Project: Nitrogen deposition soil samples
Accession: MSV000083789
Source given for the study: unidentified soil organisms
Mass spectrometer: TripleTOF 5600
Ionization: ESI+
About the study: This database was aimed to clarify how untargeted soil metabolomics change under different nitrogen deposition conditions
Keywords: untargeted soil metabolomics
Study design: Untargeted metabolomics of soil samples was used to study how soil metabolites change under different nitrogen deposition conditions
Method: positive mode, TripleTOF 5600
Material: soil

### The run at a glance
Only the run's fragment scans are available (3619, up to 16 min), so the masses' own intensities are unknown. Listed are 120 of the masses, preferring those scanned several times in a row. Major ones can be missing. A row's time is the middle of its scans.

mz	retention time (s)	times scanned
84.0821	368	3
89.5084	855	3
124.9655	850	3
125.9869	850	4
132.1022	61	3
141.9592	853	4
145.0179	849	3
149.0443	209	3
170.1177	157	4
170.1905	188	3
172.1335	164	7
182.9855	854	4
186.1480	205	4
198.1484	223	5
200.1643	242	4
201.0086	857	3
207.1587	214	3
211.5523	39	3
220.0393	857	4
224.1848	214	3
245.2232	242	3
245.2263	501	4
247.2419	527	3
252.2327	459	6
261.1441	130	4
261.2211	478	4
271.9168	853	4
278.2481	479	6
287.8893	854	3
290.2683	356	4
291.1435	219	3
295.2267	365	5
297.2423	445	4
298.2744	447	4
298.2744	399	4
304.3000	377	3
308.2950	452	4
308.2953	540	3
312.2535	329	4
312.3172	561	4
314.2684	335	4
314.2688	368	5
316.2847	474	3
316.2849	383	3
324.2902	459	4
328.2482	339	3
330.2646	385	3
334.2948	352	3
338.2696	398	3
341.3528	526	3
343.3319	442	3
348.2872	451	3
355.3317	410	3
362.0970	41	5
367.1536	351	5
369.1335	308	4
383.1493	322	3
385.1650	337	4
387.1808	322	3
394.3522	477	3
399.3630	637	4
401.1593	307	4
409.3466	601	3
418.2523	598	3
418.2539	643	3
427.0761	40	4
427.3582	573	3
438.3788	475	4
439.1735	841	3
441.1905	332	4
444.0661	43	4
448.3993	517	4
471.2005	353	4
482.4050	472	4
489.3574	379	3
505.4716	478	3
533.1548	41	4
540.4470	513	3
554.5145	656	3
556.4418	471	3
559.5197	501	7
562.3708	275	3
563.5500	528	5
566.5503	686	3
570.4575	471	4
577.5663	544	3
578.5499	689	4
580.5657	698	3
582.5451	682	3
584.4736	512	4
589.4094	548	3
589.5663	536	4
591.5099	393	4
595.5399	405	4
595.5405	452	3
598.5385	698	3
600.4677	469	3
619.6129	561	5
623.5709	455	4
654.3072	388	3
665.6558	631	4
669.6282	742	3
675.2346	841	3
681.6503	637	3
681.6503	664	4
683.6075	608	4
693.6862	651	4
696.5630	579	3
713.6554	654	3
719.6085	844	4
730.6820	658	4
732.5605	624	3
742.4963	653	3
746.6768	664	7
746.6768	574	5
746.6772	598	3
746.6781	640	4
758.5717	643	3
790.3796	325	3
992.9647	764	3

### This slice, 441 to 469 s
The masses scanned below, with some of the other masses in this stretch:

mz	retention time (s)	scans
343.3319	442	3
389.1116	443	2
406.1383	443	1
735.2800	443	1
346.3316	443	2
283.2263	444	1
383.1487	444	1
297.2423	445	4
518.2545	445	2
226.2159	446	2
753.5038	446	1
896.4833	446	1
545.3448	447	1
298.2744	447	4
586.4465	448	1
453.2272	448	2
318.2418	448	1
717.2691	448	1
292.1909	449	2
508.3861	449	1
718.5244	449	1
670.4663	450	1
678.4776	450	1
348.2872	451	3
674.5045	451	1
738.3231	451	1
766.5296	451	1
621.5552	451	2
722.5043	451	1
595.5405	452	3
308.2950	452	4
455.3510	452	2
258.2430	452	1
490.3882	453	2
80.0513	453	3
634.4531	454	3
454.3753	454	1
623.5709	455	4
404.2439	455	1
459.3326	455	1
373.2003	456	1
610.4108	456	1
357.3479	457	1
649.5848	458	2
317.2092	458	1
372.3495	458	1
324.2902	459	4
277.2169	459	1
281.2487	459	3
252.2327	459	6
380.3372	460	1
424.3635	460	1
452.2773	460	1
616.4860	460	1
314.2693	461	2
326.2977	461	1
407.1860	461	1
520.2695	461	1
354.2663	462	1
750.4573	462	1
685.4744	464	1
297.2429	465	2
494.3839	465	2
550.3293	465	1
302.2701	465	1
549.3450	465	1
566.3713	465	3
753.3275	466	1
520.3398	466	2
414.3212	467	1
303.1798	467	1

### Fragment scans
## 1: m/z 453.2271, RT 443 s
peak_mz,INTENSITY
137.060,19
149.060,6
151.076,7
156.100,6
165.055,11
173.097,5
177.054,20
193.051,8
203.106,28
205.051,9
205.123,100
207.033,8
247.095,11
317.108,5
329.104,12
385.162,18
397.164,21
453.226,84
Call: Peaks explained: 397.164 C23H25O6+, 329.104 C18H17O6+, 205.123 C13H17O2+, 203.106 C13H15O2+, 177.054 C10H9O3+, 137.060 C8H9O2+. C27H33O6+; most likely C27H32O6 as [M+H]+. No structure assigned. Estimated probability 0.96. Likely class: Isoflavonoids.

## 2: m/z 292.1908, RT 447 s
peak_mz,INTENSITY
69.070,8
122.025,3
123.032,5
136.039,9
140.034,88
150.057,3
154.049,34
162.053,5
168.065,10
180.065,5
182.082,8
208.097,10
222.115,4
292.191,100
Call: Formula candidates: C17H26NO3+ 0.87. The first would be C17H25NO3 as [M+H]+. Under C17H26NO3+: peaks explained: 208.097 C11H14NO3+, 168.065 C8H10NO3+, 154.049 C7H8NO3+, 140.034 C6H6NO3+. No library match.

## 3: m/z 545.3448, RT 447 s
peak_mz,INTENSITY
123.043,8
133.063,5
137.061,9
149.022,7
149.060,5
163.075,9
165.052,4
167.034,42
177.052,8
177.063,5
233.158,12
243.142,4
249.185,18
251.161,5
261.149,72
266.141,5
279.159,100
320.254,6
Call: Fragment formulas: 279.159 C16H23O4+, 261.149 C16H21O3+, 249.185 C16H25O2+, 167.034 C8H7O4+. C32H49O7+; most likely C32H48O7 as [M+H]+. No structure assigned. Estimated probability 0.98. Likely class: Benzene and substituted derivatives.

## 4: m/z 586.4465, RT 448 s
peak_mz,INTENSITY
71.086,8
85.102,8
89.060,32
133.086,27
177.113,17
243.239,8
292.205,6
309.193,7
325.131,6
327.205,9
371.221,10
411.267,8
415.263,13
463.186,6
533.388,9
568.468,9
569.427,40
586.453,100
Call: Fragments with one fitting formula: 89.060 C4H9O2+, 85.102 C6H13+, 71.086 C5H11+. Possible markers: 89.060 (polyethylene glycol unit). Formula: undetermined. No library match.

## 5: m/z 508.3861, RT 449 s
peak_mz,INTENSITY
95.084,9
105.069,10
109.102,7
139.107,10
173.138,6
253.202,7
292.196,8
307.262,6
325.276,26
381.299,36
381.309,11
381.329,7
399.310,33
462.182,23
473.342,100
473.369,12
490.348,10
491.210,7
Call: Composition C26H54NO8+; not identified further. A better scan would help confirm this.

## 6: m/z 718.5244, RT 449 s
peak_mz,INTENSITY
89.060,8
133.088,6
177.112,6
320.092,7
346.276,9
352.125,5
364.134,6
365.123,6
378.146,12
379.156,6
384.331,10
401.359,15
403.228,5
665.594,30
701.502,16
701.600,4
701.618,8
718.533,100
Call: Precursor loses NH3 to 701.502. Fragments with one fitting formula: 89.060 C4H9O2+. Possible markers: 89.060 (polyethylene glycol unit). Formula: undetermined. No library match.

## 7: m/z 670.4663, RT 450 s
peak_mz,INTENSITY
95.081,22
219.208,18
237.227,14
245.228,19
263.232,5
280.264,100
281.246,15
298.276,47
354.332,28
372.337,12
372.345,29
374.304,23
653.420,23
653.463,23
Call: Assigned ions: 298.276 C18H36NO2+, 281.246 C18H33O2+, 280.264 C18H34NO+, 245.228 C18H29+. Best ion formula, uncertain: C33H69NO10P+. Estimated probability 0.53.

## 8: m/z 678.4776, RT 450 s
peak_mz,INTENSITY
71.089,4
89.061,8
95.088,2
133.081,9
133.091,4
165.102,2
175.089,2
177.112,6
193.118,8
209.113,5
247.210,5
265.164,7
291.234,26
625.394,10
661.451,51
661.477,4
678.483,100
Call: Precursor loses NH3 to 661.451. C35H68NO11+; most likely C35H64O11 as [M+NH4]+. No structure assigned. A better scan would help confirm this. Estimated probability 0.77.
Chance of each structure for C35H64O11 [M+NH4]+: CCCCCCCCCc1ccc(OCCOCCOCCOCCOCCOCCOCCOCCOCCOCCO)cc1: 35%; CC(C)CCCCCCc1ccc(OCCOCCOCCOCCOCCOCCOCCOCCOCCOCCO)cc1: 7%; CCCCCCCCCc1ccccc1OCCOCCOCCOCCOCCOCCOCCOCCOCCOCCO: 5%; other: 53%

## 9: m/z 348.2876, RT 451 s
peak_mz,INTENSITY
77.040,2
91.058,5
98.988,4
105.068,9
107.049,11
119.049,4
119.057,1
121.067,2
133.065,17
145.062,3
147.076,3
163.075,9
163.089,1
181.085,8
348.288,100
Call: Best ion formula, uncertain: C20H39NNaO2+. This ion alone may not settle the call.

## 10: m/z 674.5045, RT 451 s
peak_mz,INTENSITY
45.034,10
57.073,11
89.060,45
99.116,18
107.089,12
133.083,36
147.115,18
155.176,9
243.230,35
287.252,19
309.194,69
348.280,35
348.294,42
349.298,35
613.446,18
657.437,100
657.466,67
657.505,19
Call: Best ion formula, uncertain: C33H72NO12+. This spectrum alone may not be enough to confirm it.

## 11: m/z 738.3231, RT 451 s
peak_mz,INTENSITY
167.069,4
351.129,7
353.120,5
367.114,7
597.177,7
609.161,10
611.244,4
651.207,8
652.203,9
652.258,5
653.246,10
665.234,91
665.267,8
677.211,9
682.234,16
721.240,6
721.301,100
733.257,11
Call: Precursor loses NH3 to 721.301. Formula candidates: C38H48N3O12+ 0.15. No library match.

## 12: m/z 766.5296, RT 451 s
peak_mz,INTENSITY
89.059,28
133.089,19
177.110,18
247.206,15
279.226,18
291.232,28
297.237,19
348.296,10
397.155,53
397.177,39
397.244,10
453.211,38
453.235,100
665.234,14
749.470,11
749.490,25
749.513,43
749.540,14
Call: Best ion formula, uncertain: C39H76NO13+. A better scan would help confirm this.

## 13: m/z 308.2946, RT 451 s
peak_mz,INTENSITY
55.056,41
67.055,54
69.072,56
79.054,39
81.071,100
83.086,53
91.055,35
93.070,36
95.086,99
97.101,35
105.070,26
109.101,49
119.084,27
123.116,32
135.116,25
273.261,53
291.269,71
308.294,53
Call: Precursor loses NH3 to 291.269. Assigned product ions: 291.269 C20H35O+, 95.086 C7H11+, 81.071 C6H9+, 67.055 C5H7+. C20H38NO+; most likely C20H37NO as [M+H]+. No structure assigned. Estimated probability 0.86.

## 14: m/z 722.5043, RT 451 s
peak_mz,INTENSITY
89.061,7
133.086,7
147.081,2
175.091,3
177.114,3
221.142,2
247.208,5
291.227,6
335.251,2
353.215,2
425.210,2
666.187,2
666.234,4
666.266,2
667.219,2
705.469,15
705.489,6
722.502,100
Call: Fragments: 147.081 C10H11O+, 133.086 C6H13O3+, 89.061 C4H9O2+. Composition C37H72NO12+; not identified further.

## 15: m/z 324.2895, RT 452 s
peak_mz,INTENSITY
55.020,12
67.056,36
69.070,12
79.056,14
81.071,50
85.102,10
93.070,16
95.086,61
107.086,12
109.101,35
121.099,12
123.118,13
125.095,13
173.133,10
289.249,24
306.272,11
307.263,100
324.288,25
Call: Precursor loses NH3 to 307.263. Assigned ions: 307.263 C20H35O2+, 95.086 C7H11+. C20H38NO2+; most likely C20H34O2 as [M+NH4]+. No structure assigned. Estimated probability 0.82.

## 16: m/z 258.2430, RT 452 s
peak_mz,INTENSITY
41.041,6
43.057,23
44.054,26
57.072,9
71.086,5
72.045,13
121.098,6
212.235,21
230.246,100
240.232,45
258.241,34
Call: Precursor loses H2O to 240.232. Composition C15H32NO2+; not identified further. A better scan would help confirm this.

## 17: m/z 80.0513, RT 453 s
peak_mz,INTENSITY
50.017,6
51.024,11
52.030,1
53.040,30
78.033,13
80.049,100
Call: Precursor loses HCN to 53.040. Composition C5H6N+; not identified further.

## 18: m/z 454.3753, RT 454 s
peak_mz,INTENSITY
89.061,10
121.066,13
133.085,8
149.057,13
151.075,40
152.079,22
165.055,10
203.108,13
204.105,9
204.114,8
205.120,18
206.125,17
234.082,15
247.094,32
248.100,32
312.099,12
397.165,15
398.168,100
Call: Best ion formula, uncertain: C23H52NO7+. A better scan would help confirm this. Much of the strong signal is not assigned to this ion.

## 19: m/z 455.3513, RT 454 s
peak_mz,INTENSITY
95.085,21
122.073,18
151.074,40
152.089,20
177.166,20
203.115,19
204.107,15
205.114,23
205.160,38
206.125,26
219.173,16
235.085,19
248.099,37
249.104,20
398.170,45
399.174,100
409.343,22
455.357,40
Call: Fragment formulas: 205.160 C14H21O+, 95.085 C7H11+. Composition C30H47O3+; not identified further. Much of the strong signal is not assigned to this ion.

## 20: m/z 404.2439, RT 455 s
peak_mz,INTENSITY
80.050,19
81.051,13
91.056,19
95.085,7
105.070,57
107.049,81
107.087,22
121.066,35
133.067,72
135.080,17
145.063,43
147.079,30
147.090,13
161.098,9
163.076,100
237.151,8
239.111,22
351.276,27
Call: C23H34NO5+; most likely C23H33NO5 as [M+H]+. No structure assigned. Estimated probability 0.85.

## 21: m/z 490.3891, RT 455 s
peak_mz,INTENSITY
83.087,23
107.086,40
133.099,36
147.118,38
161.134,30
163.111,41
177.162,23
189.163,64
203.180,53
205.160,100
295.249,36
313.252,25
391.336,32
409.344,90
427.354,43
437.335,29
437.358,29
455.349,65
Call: Peaks explained: 205.160 C14H21O+, 203.180 C15H23+, 189.163 C14H21+, 163.111 C11H15O+, 147.118 C11H15+, 107.086 C8H11+. [M+NH4]+ of C30H48O4; probably Maslinic acid, CC1(C)CCC2(C(=O)O)CCC3(C)C(=CCC4C5(C)CC(O)C(O)C(C)(C)C5CCC43C)C2C1 or a near isomer. Estimated probability 0.89. Likely class: Prenol lipids.

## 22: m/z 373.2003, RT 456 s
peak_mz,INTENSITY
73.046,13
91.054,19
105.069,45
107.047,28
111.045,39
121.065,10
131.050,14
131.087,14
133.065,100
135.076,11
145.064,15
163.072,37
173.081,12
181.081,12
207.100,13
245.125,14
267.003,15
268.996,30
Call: Composition C22H29O5+; not identified further. This ion alone may not settle the call. Estimated probability 0.95.

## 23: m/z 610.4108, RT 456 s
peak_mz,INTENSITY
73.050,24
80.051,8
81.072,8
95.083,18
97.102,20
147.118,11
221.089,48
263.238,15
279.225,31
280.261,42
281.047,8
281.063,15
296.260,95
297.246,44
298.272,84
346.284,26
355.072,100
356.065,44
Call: Fragments with one fitting formula: 147.118 C11H15+, 97.102 C7H13+. Formula: undetermined. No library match.

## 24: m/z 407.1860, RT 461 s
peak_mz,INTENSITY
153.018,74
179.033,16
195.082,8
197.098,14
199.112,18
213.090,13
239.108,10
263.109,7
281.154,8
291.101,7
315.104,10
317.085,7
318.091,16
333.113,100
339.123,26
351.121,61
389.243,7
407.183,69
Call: Assigned ions: 351.121 C21H19O5+, 339.123 C20H19O5+, 333.113 C21H17O4+, 153.018 C7H5O4+. C25H27O5+; most likely C25H26O5 as [M+H]+. No structure assigned. Estimated probability 0.91. Likely class: Flavonoids.
Chance of each structure for C25H26O5 [M+H]+: Sigmoidin E, CC(C)=CCc1cc(C2CC(=O)c3c(O)cc(O)cc3O2)cc2c1OC(C)(C)C=C2: 46%; other: 54%

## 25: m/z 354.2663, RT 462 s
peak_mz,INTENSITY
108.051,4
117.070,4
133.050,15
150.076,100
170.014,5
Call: Formula candidates: C20H36NO4+ 0.21. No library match.

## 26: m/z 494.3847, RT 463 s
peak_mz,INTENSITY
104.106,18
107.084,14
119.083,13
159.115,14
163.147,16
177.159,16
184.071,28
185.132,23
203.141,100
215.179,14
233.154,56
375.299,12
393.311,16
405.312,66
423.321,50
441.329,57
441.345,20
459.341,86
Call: Best ion formula, uncertain: C29H52NO5+. A better scan would help confirm this.

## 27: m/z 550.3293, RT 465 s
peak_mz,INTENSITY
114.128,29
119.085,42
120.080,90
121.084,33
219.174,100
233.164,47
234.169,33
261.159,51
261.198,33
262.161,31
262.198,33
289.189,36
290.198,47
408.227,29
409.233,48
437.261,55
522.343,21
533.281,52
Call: Fragments with one fitting formula: 120.080 C8H10N+, 119.085 C9H11+, 114.128 C7H16N+. Possible markers: 120.080 (phenylalanine immonium). Formula: undetermined. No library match.

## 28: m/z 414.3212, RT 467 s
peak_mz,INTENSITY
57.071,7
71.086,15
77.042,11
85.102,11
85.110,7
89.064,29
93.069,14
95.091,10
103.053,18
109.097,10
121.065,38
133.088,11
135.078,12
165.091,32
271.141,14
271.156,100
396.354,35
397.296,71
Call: Assigned product ions: 397.296 C23H41O5+, 271.156 C14H23O5+, 165.091 C10H13O2+, 121.065 C8H9O+, 93.069 C7H9+, 71.086 C5H11+. C23H44NO5+; most likely C23H40O5 as [M+NH4]+. No structure assigned. Estimated probability 0.90.

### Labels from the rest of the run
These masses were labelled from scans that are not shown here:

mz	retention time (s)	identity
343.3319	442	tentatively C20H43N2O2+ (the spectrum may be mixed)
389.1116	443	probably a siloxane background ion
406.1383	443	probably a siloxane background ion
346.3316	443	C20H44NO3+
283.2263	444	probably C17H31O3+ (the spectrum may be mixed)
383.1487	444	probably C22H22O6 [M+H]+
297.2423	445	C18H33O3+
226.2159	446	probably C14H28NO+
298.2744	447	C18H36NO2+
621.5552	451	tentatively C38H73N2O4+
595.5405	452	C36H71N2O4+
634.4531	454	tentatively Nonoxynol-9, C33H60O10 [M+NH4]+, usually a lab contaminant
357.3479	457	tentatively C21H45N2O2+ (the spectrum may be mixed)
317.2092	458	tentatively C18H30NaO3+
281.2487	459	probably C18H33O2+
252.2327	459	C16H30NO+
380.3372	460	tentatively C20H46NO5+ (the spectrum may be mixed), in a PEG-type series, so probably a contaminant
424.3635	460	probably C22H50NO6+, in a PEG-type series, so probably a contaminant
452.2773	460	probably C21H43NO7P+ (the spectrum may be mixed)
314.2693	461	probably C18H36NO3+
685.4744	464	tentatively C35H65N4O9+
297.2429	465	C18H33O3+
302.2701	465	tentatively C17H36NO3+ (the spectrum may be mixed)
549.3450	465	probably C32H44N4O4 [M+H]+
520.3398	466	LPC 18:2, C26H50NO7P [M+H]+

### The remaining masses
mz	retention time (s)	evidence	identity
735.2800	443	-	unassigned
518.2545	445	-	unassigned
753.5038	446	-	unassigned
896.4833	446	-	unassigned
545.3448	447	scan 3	probably C32H48O7 [M+H]+
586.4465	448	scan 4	unassigned
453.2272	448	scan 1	probably C27H32O6 [M+H]+
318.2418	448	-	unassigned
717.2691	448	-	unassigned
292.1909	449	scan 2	unassigned
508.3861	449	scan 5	probably C26H54NO8+
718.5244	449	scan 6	unassigned
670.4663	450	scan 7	tentatively C33H69NO10P+
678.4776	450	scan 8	probably C35H64O11 [M+NH4]+
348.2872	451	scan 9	tentatively C20H39NNaO2+
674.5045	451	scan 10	tentatively C33H72NO12+
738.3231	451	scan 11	unassigned
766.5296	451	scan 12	tentatively C39H76NO13+
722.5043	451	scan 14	probably C37H72NO12+
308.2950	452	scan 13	probably C20H37NO [M+H]+
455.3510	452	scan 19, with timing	probably [M+H-H2O]+ of the molecule that gives 490.3882 (likely Maslinic acid or an isomer)
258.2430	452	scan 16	probably C15H32NO2+
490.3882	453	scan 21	likely Maslinic acid or an isomer, C30H48O4 [M+NH4]+
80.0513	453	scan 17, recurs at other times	probably C5H6N+ (perhaps background, or a peak's tail)
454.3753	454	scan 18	tentatively C23H52NO7+ (the spectrum may be mixed)
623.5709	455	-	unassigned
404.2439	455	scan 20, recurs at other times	probably C23H33NO5 [M+H]+ (perhaps background, or a peak's tail)
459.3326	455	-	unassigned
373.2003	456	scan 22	probably C22H29O5+
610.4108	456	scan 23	unassigned
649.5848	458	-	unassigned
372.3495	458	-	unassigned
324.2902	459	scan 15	probably C20H34O2 [M+NH4]+
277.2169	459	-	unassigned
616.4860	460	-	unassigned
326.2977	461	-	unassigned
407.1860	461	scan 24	probably C25H26O5 [M+H]+
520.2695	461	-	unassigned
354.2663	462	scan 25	unassigned
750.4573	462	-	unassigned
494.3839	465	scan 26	tentatively C29H52NO5+
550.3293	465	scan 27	unassigned
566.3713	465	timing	probably [M+NH4]+ of the molecule that gives 549.3450 (C32H44N4O4)
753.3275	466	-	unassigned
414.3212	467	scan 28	probably C23H40O5 [M+NH4]+
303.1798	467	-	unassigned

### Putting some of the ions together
- At 453 s, 2 masses probably come from one molecule, likely Maslinic acid or an isomer (C30H48O4): 490.3882 [M+NH4]+ and 455.3510 [M+H-H2O]+.
- At 465 s, 2 masses probably come from one molecule, C32H44N4O4: 549.3450 [M+H]+ and 566.3713 [M+NH4]+.